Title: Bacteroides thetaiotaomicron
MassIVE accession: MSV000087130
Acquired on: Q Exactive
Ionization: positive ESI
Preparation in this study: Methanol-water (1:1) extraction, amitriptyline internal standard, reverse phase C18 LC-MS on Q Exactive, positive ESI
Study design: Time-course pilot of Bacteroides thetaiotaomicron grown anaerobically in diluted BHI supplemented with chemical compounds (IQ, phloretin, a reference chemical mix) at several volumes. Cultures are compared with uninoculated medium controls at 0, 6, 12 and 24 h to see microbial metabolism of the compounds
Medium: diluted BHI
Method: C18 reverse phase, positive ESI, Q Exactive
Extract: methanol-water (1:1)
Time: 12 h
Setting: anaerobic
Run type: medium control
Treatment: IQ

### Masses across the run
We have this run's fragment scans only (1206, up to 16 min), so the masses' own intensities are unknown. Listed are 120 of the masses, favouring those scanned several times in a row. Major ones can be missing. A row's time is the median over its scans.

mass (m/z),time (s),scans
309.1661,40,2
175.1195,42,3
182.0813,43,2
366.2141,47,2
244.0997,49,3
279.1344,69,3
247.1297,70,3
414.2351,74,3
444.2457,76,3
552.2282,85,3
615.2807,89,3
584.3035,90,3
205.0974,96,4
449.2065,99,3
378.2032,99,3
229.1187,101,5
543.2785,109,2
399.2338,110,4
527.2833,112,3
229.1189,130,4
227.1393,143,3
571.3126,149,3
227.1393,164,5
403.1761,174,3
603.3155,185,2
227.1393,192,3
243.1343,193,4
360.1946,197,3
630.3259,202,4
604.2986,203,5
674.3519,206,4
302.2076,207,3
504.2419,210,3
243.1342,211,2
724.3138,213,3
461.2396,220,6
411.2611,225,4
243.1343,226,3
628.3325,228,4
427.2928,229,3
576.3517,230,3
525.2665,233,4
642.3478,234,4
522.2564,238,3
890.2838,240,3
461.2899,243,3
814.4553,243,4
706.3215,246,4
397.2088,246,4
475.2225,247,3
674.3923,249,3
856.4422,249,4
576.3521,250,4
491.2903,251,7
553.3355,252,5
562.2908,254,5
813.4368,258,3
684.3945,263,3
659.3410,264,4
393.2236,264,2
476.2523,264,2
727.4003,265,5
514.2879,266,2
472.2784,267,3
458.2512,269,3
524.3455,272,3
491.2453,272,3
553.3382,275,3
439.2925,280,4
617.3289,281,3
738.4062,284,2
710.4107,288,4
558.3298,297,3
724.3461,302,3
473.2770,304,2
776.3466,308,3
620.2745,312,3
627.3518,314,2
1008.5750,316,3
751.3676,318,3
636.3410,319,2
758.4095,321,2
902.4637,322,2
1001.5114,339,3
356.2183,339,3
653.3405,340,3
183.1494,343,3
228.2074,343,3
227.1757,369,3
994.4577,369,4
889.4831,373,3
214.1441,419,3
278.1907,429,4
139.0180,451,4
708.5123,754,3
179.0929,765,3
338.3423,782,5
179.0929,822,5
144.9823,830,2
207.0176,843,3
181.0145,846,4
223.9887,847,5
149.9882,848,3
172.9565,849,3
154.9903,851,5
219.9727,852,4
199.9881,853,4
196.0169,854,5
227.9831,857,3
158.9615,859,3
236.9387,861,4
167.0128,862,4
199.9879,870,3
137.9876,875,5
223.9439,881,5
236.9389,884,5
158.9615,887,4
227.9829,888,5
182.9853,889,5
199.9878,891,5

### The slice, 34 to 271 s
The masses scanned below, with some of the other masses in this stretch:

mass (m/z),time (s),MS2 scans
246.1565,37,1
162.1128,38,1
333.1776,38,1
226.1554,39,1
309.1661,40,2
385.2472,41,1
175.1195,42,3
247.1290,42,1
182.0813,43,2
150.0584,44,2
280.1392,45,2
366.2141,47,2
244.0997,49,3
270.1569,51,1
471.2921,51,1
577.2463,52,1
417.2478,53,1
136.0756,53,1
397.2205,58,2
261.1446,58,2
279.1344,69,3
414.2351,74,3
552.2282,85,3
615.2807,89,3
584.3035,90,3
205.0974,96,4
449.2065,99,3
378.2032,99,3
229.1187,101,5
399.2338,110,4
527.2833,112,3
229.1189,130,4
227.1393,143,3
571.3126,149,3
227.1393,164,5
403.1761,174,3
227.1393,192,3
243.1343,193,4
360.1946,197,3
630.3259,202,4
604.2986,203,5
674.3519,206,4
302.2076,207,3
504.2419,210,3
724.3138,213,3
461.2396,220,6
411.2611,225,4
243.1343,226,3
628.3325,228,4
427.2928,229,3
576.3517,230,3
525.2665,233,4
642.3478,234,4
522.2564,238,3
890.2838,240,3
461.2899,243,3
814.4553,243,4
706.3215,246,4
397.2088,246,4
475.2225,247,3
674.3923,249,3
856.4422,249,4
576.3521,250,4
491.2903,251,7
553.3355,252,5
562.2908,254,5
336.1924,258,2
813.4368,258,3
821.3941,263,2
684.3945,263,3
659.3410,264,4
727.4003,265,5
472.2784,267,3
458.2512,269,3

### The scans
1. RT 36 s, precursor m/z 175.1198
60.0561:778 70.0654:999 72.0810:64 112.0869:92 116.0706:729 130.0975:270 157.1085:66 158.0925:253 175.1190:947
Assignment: Neutral formula C6H14N4O2 ([M+H]+); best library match Arginine, SMILES N=C(N)NCCCC(N)C(=O)O.
Assigned peaks:
- 70.0654 C4H8N+ loss of C2H7N3O2
- 72.0810 C4H10N+ loss of C2H5N3O2
- 112.0869 C5H10N3+ loss of CH5NO2
- 116.0706 C5H10NO2+ loss of CH5N3
- 130.0975 C5H12N3O+ loss of CH3NO
- 157.1085 C6H13N4O+ loss of H2O
- 158.0925 C6H12N3O2+ loss of NH3
- 175.1190 precursor

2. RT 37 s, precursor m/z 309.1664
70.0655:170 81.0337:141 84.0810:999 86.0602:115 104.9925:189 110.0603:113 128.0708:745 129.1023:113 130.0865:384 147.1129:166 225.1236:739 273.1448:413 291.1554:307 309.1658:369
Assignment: [M+H]+ of C12H24N2O7. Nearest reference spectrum fructosyl-lysine, NC(CCCCNCC(=O)C(O)C(O)C(O)CO)C(=O)O; the fit is partial, so an isomer is as likely.
Assigned peaks:
- 81.0337 C5H5O+
- 84.0810 C5H10N+
- 110.0603 C6H8NO+
- 128.0708 C6H10NO2+ loss of C6H15NO5
- 130.0865 C6H12NO2+ loss of C6H13NO5
- 147.1129 C6H15N2O2+ loss of C6H10O5
- 225.1236 C11H17N2O3+
- 273.1448 C12H21N2O5+ loss of 2 H2O
- 291.1554 C12H23N2O6+ loss of H2O
- 309.1658 precursor

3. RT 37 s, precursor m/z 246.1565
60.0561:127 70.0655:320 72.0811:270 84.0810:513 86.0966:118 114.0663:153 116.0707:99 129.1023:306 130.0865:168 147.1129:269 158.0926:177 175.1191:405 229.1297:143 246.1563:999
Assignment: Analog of isoleucylarginine (CCC(C)C(N)C(=O)NC(CCCN=C(N)N)C(=O)O); mass difference -42.0470, -C3H6. Ion C9H20N5O3+, neutral C9H19N5O3. Treat the relationship as a lead only.
Assigned peaks:
- 70.0655 C4H8N+ loss of C5H12N4O3
- 72.0811 C4H10N+ loss of C5H10N4O3
- 84.0810 C5H10N+ loss of C4H10N4O3
- 86.0966 C5H12N+ loss of C4H8N4O3
- 114.0663 C4H8N3O+ loss of C5H12N2O2
- 116.0707 C5H10NO2+ loss of C4H10N4O
- 129.1023 C6H13N2O+ loss of C3H7N3O2
- 130.0865 C6H12NO2+ loss of C3H8N4O
- 147.1129 C6H15N2O2+ loss of C3H5N3O
- 158.0926 C6H12N3O2+ loss of C3H8N2O
- 175.1191 C6H15N4O2+ loss of C3H5NO
- 229.1297 C9H17N4O3+ loss of NH3
- 246.1563 precursor

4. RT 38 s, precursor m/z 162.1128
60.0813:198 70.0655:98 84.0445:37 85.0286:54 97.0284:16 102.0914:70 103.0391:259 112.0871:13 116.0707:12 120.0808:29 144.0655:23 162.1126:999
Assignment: Composition C7H16NO3+; not identified further. Estimated probability 1.00.
Assigned peaks:
- 60.0813 C3H10N+ loss of C4H6O3
- 70.0655 C4H8N+ loss of C3H8O3
- 84.0445 C4H6NO+
- 85.0286 C4H5O2+
- 102.0914 C5H12NO+ loss of C2H4O2
- 103.0391 C4H7O3+ loss of C3H9N
- 116.0707 C5H10NO2+ loss of C2H6O
- 162.1126 precursor

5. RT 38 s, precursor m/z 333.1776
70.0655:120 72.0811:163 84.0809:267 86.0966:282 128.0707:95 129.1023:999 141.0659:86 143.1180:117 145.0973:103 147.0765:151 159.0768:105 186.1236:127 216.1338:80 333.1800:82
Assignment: C13H25N4O6+; most likely C13H24N4O6 as [M+H]+. No structure assigned. Estimated probability 0.96.
Assigned peaks:
- 70.0655 C4H8N+
- 72.0811 C4H10N+
- 84.0809 C5H10N+
- 86.0966 C5H12N+
- 128.0707 C6H10NO2+
- 129.1023 C6H13N2O+
- 141.0659 C6H9N2O2+ loss of C7H16N2O4
- 143.1180 C7H15N2O+ loss of C6H10N2O5
- 145.0973 C6H13N2O2+ loss of C7H12N2O4
- 147.0765 C5H11N2O3+ loss of C8H14N2O3
- 159.0768 C6H11N2O3+ loss of C7H14N2O3
- 186.1236 C8H16N3O2+ loss of C5H9NO4
- 216.1338 C9H18N3O3+ loss of C4H7NO3
- 333.1800 precursor

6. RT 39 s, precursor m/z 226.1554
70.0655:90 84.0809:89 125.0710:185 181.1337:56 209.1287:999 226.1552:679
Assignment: C11H20N3O2+; most likely C11H19N3O2 as [M+H]+. No structure assigned. Estimated probability 0.82.
Assigned peaks:
- 70.0655 C4H8N+ loss of C7H12N2O2
- 84.0809 C5H10N+ loss of C6H10N2O2
- 125.0710 C6H9N2O+ loss of C5H11NO
- 181.1337 C10H17N2O+ loss of CH3NO
- 209.1287 C11H17N2O2+ loss of NH3
- 226.1552 precursor

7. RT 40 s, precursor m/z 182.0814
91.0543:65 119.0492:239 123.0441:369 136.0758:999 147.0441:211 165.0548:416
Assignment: Putatively Tyrosine (C9H11NO3, [M+H]+): c1cc(O)ccc1CC(N)C(=O)O.
Assigned peaks:
- 91.0543 C7H7+ loss of C2H5NO3
- 119.0492 C8H7O+ loss of CH5NO2
- 123.0441 C7H7O2+ loss of C2H5NO
- 136.0758 C8H10NO+ loss of CH2O2
- 147.0441 C9H7O2+ loss of H2O + NH3
- 165.0548 C9H9O3+ loss of NH3

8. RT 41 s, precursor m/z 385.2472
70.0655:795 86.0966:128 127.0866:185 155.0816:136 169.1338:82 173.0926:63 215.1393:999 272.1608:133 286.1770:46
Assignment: C18H33N4O5+; most likely C18H32N4O5 as [M+H]+. No structure assigned. Estimated probability 0.98. Class: Polypeptides.
Structure candidates for C18H32N4O5 [M+H]+, most likely first:
- CC(C)CC(N)C(=O)NCC(=O)N1CCCC1C(=O)NC(C(=O)O)C(C)C (in silico), p=11%
- CCC(C)C(N)C(=O)NCC(=O)N1CCCC1C(=O)NC(C(=O)O)C(C)C (in silico), p=9%
- none of these, p=80%
Assigned peaks:
- 70.0655 C4H8N+
- 86.0966 C5H12N+
- 127.0866 C6H11N2O+
- 155.0816 C7H11N2O2+
- 169.1338 C9H17N2O+
- 173.0926 C7H13N2O3+
- 215.1393 C10H19N2O3+ loss of C8H14N2O2
- 272.1608 C12H22N3O4+ loss of C6H11NO
- 286.1770 C13H24N3O4+ loss of C5H9NO

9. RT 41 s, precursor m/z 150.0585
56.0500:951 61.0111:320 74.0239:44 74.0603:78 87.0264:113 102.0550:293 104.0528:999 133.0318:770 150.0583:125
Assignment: Level 2: Methionine | C5H11NO2S | [M+H]+ | CSCCC(N)C(=O)O.
Assigned peaks:
- 56.0500 C3H6N+ loss of C2H6O2S
- 61.0111 C2H5S+ loss of C3H7NO2
- 74.0239 C2H4NO2+ loss of C3H8S
- 74.0603 C3H8NO+ loss of C2H4OS
- 87.0264 C4H7S+ loss of CH5NO2
- 102.0550 C4H8NO2+ loss of CH4S
- 104.0528 C4H10NS+ loss of CH2O2
- 133.0318 C5H9O2S+ loss of NH3
- 150.0583 precursor

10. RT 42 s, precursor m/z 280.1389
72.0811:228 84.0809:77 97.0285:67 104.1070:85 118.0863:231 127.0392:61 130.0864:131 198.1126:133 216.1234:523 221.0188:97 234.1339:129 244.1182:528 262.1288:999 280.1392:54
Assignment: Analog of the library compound (CC(C)(C)C(N)C(=O)OCC(=O)C(O)C(O)C(O)CO); mass difference -14.0157, -CH2. Ion C11H22NO7+, neutral C11H21NO7. Treat the relationship as a lead only.
Assigned peaks:
- 72.0811 C4H10N+
- 84.0809 C5H10N+ loss of C6H12O7
- 97.0285 C5H5O2+
- 118.0863 C5H12NO2+ loss of C6H10O5
- 130.0864 C6H12NO2+ loss of C5H10O5
- 198.1126 C10H16NO3+
- 216.1234 C10H18NO4+ loss of CH2O2 + H2O
- 234.1339 C10H20NO5+ loss of CH2O2
- 244.1182 C11H18NO5+ loss of 2 H2O
- 262.1288 C11H20NO6+ loss of H2O
- 280.1392 precursor

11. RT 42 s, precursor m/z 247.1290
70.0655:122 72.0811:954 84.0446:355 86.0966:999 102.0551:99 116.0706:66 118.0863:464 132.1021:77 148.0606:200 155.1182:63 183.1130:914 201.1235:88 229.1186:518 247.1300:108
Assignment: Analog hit: Pyroglutamylvaline | CC(C)C(NC(=O)C1CCC(=O)N1)C(=O)O | [M+H]+ | delta +18.0106 | +H2O. Ion formula C10H19N2O5+. The link is tentative.
Assigned peaks:
- 70.0655 C4H8N+ loss of C6H11NO5
- 72.0811 C4H10N+ loss of C6H9NO5
- 84.0446 C4H6NO+ loss of C6H13NO4
- 86.0966 C5H12N+ loss of C5H7NO5
- 102.0551 C4H8NO2+ loss of C6H11NO3
- 116.0706 C5H10NO2+ loss of C5H9NO3
- 118.0863 C5H12NO2+ loss of C5H7NO3
- 132.1021 C6H14NO2+ loss of C4H5NO3
- 155.1182 C8H15N2O+ loss of C2H4O4
- 183.1130 C9H15N2O2+ loss of CH2O2 + H2O
- 201.1235 C9H17N2O3+ loss of CH2O2
- 229.1186 C10H17N2O4+ loss of H2O
- 247.1300 precursor

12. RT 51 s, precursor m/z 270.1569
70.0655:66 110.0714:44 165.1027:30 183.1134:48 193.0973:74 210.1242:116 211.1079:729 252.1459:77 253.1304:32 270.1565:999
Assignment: C11H20N5O3+; most likely C11H19N5O3 as [M+H]+. No structure assigned. Estimated probability 0.96.
Assigned peaks:
- 70.0655 C4H8N+
- 110.0714 C5H8N3+ loss of C6H12N2O3
- 165.1027 C9H13N2O+ loss of C2H7N3O2
- 183.1134 C9H15N2O2+ loss of C2H5N3O
- 193.0973 C10H13N2O2+ loss of CH7N3O
- 210.1242 C10H16N3O2+ loss of CH4N2O
- 211.1079 C10H15N2O3+ loss of CH5N3
- 252.1459 C11H18N5O2+ loss of H2O
- 253.1304 C11H17N4O3+ loss of NH3
- 270.1565 precursor

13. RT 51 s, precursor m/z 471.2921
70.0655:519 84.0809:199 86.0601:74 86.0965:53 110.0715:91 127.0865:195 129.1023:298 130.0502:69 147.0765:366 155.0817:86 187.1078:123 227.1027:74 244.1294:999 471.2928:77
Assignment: Composition C21H39N6O6+; not identified further. Estimated probability 1.00. Class: Carboxylic acids and derivatives.
Assigned peaks:
- 70.0655 C4H8N+
- 84.0809 C5H10N+
- 86.0601 C4H8NO+
- 86.0965 C5H12N+
- 110.0715 C5H8N3+
- 127.0865 C6H11N2O+
- 129.1023 C6H13N2O+
- 130.0502 C5H8NO3+
- 147.0765 C5H11N2O3+
- 155.0817 C7H11N2O2+
- 187.1078 C8H15N2O3+
- 227.1027 C10H15N2O4+
- 244.1294 C10H18N3O4+
- 471.2928 precursor

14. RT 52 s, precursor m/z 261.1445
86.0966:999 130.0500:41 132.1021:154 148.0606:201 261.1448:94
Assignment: C11H20N2O5, [M+H]+: Leu-Glu or an isomer (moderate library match). CC(C)CC(N)C(=O)NC(CCC(=O)O)C(=O)O Could also be Isoleucylglutamate (CCC(C)C(N)C(=O)NC(CCC(=O)O)C(=O)O).
Assigned peaks:
- 86.0966 C5H12N+ loss of C6H9NO5
- 130.0500 C5H8NO3+ loss of C6H13NO2
- 148.0606 C5H10NO4+ loss of C6H11NO
- 261.1448 precursor

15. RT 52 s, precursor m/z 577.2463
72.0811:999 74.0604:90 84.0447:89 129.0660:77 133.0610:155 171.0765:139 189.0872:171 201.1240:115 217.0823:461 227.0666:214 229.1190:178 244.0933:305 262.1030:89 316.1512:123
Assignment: C22H37N6O12+; most likely C22H36N6O12 as [M+H]+. No structure assigned. Estimated probability 0.91.
Structure candidates for C22H36N6O12 [M+H]+, most likely first:
- CC(C)C(NC(=O)C(CC(=O)O)NC(=O)C(N)C(C)O)C(=O)NC(CCC(=O)O)C(=O)NC(CC(N)=O)C(=O)O (in silico), p=10%
- none of these, p=90%
Assigned peaks:
- 72.0811 C4H10N+
- 74.0604 C3H8NO+
- 84.0447 C4H6NO+
- 129.0660 C5H9N2O2+
- 133.0610 C4H9N2O3+
- 171.0765 C7H11N2O3+
- 189.0872 C7H13N2O4+
- 201.1240 C9H17N2O3+
- 217.0823 C8H13N2O5+
- 227.0666 C9H11N2O5+
- 244.0933 C9H14N3O5+
- 262.1030 C9H16N3O6+
- 316.1512 C13H22N3O6+

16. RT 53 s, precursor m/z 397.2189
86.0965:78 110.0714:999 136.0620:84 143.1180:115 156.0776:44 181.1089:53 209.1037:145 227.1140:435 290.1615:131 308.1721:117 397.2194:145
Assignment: C17H29N6O5+; most likely C17H28N6O5 as [M+H]+. No structure assigned. Estimated probability 0.99.
Structure candidates for C17H28N6O5 [M+H]+, most likely first:
- CC(C)CC(NC(=O)CN)C(=O)NC(Cc1cnc[nH]1)C(=O)NC(C)C(=O)O (in silico), p=12%
- CCC(C)C(NC(=O)CN)C(=O)NC(Cc1cnc[nH]1)C(=O)NC(C)C(=O)O (in silico), p=10%
- none of these, p=78%
Assigned peaks:
- 86.0965 C5H12N+
- 110.0714 C5H8N3+
- 136.0620 C5H6N5+
- 143.1180 C7H15N2O+
- 156.0776 C6H10N3O2+
- 181.1089 C8H13N4O+
- 209.1037 C9H13N4O2+ loss of C8H16N2O3
- 227.1140 C9H15N4O3+ loss of C8H14N2O2
- 290.1615 C14H20N5O2+ loss of C3H9NO3
- 308.1721 C14H22N5O3+ loss of C3H7NO2
- 397.2194 precursor

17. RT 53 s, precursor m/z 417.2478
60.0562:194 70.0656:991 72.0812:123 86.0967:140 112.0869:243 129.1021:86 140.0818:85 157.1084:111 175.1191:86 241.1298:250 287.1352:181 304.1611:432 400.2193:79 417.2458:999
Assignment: Level 3: related to the [M+H]+ ion of 2-(2-amino-5-carbamimidamidopentanamido)-3-methylpentanoic acid, CCC(C)C(NC(=O)C(N)CCCN=C(N)N)C(=O)O, with +C5H7NO3 (+129.0426 Da). Likely C17H32N6O6, observed as [M+H]+. The formula is firmer than the structure.
Assigned peaks:
- 70.0656 C4H8N+
- 72.0812 C4H10N+
- 86.0967 C5H12N+
- 112.0869 C5H10N3+
- 129.1021 C6H13N2O+
- 140.0818 C6H10N3O+
- 157.1084 C6H13N4O+
- 175.1191 C6H15N4O2+
- 241.1298 C10H17N4O3+ loss of C7H16N2O3
- 287.1352 C11H19N4O5+ loss of C6H14N2O
- 304.1611 C11H22N5O5+ loss of C6H11NO
- 400.2193 C17H30N5O6+ loss of NH3
- 417.2458 precursor

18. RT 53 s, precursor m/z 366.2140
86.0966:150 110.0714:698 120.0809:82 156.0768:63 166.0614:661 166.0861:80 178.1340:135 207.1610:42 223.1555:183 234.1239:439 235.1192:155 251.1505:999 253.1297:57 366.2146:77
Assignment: C17H28N5O4+; most likely C17H27N5O4 as [M+H]+. No structure assigned. Estimated probability 0.98.
Structure candidates for C17H27N5O4 [M+H]+, most likely first:
- CC(C)CC(N)C(=O)NC(Cc1cnc[nH]1)C(=O)N1CCCC1C(=O)O, p=47%
- CCC(C)C(N)C(=O)NC(Cc1cnc[nH]1)C(=O)N1CCCC1C(=O)O, p=11%
- none of these, p=42%
Assigned peaks:
- 86.0966 C5H12N+
- 110.0714 C5H8N3+
- 120.0809 C8H10N+
- 156.0768 C6H10N3O2+
- 166.0614 C7H8N3O2+
- 166.0861 C9H12NO2+
- 178.1340 C10H16N3+ loss of C7H12N2O4
- 207.1610 C11H19N4+ loss of C6H9NO4
- 223.1555 C11H19N4O+ loss of C6H9NO3
- 234.1239 C12H16N3O2+ loss of C5H12N2O2
- 235.1192 C11H15N4O2+ loss of C6H13NO2
- 251.1505 C12H19N4O2+ loss of C5H9NO2
- 253.1297 C11H17N4O3+ loss of C6H11NO
- 366.2146 precursor

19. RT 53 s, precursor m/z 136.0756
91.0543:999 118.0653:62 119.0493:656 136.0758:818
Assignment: Composition C8H10NO+; not identified further. Possibly formed in the source. Estimated probability 1.00.
Assigned peaks:
- 91.0543 C7H7+ loss of CH3NO
- 118.0653 C8H8N+ loss of H2O
- 119.0493 C8H7O+ loss of NH3
- 136.0758 precursor

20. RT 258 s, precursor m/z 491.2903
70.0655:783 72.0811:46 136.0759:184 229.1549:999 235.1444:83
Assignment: Small ions: 136.0759 C8H10NO+, 70.0655 C4H8N+. Tentative formulas, best first: C22H43N4O6S+ 0.39; C30H39N2O4+ 0.24. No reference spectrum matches.

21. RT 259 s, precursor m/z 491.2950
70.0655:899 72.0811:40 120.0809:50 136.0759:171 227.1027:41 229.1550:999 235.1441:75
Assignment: Small ions: 136.0759 C8H10NO+, 70.0655 C4H8N+. Tentative formulas, best first: C27H43N2O4S+ 0.43. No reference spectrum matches.

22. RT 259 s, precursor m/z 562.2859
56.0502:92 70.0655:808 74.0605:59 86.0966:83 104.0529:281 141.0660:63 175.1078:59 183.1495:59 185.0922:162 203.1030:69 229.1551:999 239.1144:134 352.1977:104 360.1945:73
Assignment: Tentative composition C27H40N5O8+. This ion alone may not settle the call. Estimated probability 0.53.
Assigned peaks:
- 56.0502 C3H6N+
- 70.0655 C4H8N+
- 74.0605 C3H8NO+
- 86.0966 C5H12N+
- 141.0660 C6H9N2O2+
- 175.1078 C7H15N2O3+
- 183.1495 C10H19N2O+
- 185.0922 C8H13N2O3+
- 203.1030 C8H15N2O4+
- 229.1551 C11H21N2O3+
- 239.1144 C10H15N4O3+

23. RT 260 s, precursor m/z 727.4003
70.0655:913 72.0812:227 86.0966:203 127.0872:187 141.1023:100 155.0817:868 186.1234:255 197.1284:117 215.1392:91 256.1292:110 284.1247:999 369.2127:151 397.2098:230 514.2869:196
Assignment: Tentative composition C32H55N8O11+. Estimated probability 0.64.
Assigned peaks:
- 70.0655 C4H8N+
- 72.0812 C4H10N+
- 86.0966 C5H12N+
- 127.0872 C6H11N2O+
- 141.1023 C7H13N2O+
- 155.0817 C7H11N2O2+
- 186.1234 C8H16N3O2+
- 197.1284 C10H17N2O2+
- 215.1392 C10H19N2O3+
- 256.1292 C11H18N3O4+
- 514.2869 C23H40N5O8+

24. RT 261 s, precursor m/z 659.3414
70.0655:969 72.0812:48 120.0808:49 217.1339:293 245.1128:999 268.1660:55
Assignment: [M+H]+ of C32H46N6O9; probably CC(NC(=O)C(N)C(C)C)C(=O)N1CCCC1C(=O)NC(Cc1ccccc1)C(=O)N1CCCC1C(=O)NC(CCC(=O)O)C(=O)O or a near isomer. Estimated probability 0.74.
Assigned peaks:
- 70.0655 C4H8N+
- 72.0812 C4H10N+
- 120.0808 C8H10N+
- 217.1339 C13H17N2O+
- 245.1128 C10H17N2O5+
- 268.1660 C13H22N3O3+

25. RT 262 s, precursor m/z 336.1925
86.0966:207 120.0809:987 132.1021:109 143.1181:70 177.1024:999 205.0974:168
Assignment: Tentatively Gly-Leu-Phe, CC(C)CC(NC(=O)CN)C(=O)NC(Cc1ccccc1)C(=O)O or a related isomer (C17H25N3O4, [M+H]+). Estimated probability 0.51.
Structure candidates for C17H25N3O4 [M+H]+, most likely first:
- Gly-Leu-Phe, CC(C)CC(NC(=O)CN)C(=O)NC(Cc1ccccc1)C(=O)O, p=29%
- Gly-Phe-Leu, CC(C)CC(NC(=O)C(Cc1ccccc1)NC(=O)CN)C(=O)O, p=5%
- Gly-Phe-Ile, CCC(C)C(NC(=O)C(Cc1ccccc1)NC(=O)CN)C(=O)O, p=5%
- Gly-Ile-Phe, CCC(C)C(NC(=O)CN)C(=O)NC(Cc1ccccc1)C(=O)O, p=5%
- none of these, p=56%
Assigned peaks:
- 86.0966 C5H12N+
- 120.0809 C8H10N+
- 132.1021 C6H14NO2+
- 143.1181 C7H15N2O+ loss of C10H11NO3
- 177.1024 C10H13N2O+ loss of C7H13NO3
- 205.0974 C11H13N2O2+ loss of C6H13NO2

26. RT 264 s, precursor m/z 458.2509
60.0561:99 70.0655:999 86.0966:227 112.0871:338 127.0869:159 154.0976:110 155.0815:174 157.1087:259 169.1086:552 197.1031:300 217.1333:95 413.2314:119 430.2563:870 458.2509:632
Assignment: Tentative composition C22H32N7O4+. Estimated probability 0.80.
Structure candidates for C22H31N7O4 [M+H]+, most likely first:
- N=C(N)NCCCC1NC(=O)CNC(=O)C2CCCN2C(=O)C(Cc2ccccc2)NC1=O (in silico), p=8%
- N=C(N)NCCCC1NC(=O)C(Cc2ccccc2)NC(=O)C2CCCN2C(=O)CNC1=O (in silico), p=4%
- none of these, p=88%
Assigned peaks:
- 70.0655 C4H8N+
- 86.0966 C5H12N+
- 112.0871 C5H10N3+
- 127.0869 C6H11N2O+
- 154.0976 C7H12N3O+
- 155.0815 C7H11N2O2+
- 157.1087 C6H13N4O+
- 169.1086 C7H13N4O+
- 197.1031 C8H13N4O2+
- 217.1333 C13H17N2O+
- 413.2314 C21H29N6O3+ loss of CH3NO
- 430.2563 C21H32N7O3+ loss of CO
- 458.2509 precursor

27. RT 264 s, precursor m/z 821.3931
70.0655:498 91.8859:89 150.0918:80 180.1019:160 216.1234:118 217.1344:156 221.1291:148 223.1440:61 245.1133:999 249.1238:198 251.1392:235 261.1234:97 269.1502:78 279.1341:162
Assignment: Tentative composition C38H57N6O14+. Estimated probability 0.72.
Assigned peaks:
- 70.0655 C4H8N+
- 150.0918 C9H12NO+
- 180.1019 C10H14NO2+
- 216.1234 C10H18NO4+
- 217.1344 C13H17N2O+
- 221.1291 C12H17N2O2+
- 223.1440 C12H19N2O2+
- 245.1133 C10H17N2O5+
- 249.1238 C13H17N2O3+
- 251.1392 C13H19N2O3+
- 261.1234 C14H17N2O3+
- 279.1341 C14H19N2O4+

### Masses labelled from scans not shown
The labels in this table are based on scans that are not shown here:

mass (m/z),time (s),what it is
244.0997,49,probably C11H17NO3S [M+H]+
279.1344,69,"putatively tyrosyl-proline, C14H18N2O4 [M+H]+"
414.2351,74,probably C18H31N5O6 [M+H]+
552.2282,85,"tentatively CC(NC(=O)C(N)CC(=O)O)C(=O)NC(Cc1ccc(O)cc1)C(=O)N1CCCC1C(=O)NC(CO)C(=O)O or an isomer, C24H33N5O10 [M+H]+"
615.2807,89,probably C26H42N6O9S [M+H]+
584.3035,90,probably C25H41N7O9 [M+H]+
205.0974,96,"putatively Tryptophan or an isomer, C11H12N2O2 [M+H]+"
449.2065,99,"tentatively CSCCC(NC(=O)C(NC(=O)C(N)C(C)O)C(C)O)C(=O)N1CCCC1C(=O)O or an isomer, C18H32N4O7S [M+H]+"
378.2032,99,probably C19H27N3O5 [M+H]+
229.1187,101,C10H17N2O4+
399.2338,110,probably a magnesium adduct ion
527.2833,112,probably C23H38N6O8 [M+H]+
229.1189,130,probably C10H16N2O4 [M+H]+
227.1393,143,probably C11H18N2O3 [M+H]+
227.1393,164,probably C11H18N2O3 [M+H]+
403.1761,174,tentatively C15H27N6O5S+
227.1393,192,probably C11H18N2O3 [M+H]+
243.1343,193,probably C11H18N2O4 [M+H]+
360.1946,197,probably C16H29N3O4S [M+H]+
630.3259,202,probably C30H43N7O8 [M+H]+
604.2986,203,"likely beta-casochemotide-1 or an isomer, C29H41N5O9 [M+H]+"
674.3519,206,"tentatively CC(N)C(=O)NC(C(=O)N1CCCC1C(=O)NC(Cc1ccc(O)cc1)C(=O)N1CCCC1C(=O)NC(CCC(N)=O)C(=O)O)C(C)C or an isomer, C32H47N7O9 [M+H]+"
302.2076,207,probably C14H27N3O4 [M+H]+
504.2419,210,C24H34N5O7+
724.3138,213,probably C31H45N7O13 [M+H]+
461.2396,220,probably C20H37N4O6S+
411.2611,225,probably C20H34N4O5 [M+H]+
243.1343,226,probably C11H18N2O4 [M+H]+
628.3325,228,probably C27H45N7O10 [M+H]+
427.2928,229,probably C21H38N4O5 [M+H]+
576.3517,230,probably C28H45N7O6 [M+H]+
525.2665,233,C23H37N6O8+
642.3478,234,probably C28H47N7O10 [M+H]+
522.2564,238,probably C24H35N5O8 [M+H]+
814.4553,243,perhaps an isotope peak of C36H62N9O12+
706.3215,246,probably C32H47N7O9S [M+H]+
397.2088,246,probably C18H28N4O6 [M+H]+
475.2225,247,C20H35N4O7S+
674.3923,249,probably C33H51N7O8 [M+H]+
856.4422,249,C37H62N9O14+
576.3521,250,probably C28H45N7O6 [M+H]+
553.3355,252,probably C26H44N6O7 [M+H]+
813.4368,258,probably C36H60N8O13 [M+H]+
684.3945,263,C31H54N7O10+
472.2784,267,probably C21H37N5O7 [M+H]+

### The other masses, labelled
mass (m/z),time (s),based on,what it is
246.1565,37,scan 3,C9H20N5O3+
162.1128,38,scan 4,C7H16NO3+
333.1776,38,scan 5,probably C13H24N4O6 [M+H]+
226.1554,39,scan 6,probably C11H19N3O2 [M+H]+
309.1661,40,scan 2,"tentatively fructosyl-lysine or an isomer, C12H24N2O7 [M+H]+"
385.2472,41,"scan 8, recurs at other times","probably C18H32N4O5 [M+H]+ (perhaps background, or a peak's tail)"
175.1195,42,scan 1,"putatively Arginine, C6H14N4O2 [M+H]+"
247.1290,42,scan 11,C10H19N2O5+
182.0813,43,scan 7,"putatively Tyrosine, C9H11NO3 [M+H]+"
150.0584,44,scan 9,"putatively Methionine, C5H11NO2S [M+H]+"
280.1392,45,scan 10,C11H22NO7+
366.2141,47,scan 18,probably C17H27N5O4 [M+H]+
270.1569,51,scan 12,probably C11H19N5O3 [M+H]+
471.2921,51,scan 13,C21H39N6O6+
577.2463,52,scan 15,probably C22H36N6O12 [M+H]+
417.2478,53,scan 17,probably C17H32N6O6 [M+H]+
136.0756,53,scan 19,C8H10NO+
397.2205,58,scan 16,probably C17H28N6O5 [M+H]+
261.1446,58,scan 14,"tentatively Leu-Glu or an isomer, C11H20N2O5 [M+H]+"
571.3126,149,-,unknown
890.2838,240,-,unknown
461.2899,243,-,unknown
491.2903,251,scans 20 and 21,unknown
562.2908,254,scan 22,tentatively C27H40N5O8+
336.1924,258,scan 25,"tentatively Gly-Leu-Phe or an isomer, C17H25N3O4 [M+H]+"
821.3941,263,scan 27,tentatively C38H57N6O14+
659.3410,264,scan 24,"likely CC(NC(=O)C(N)C(C)C)C(=O)N1CCCC1C(=O)NC(Cc1ccccc1)C(=O)N1CCCC1C(=O)NC(CCC(=O)O)C(=O)O or an isomer, C32H46N6O9 [M+H]+"
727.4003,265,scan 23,tentatively C32H55N8O11+
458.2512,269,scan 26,tentatively C22H32N7O4+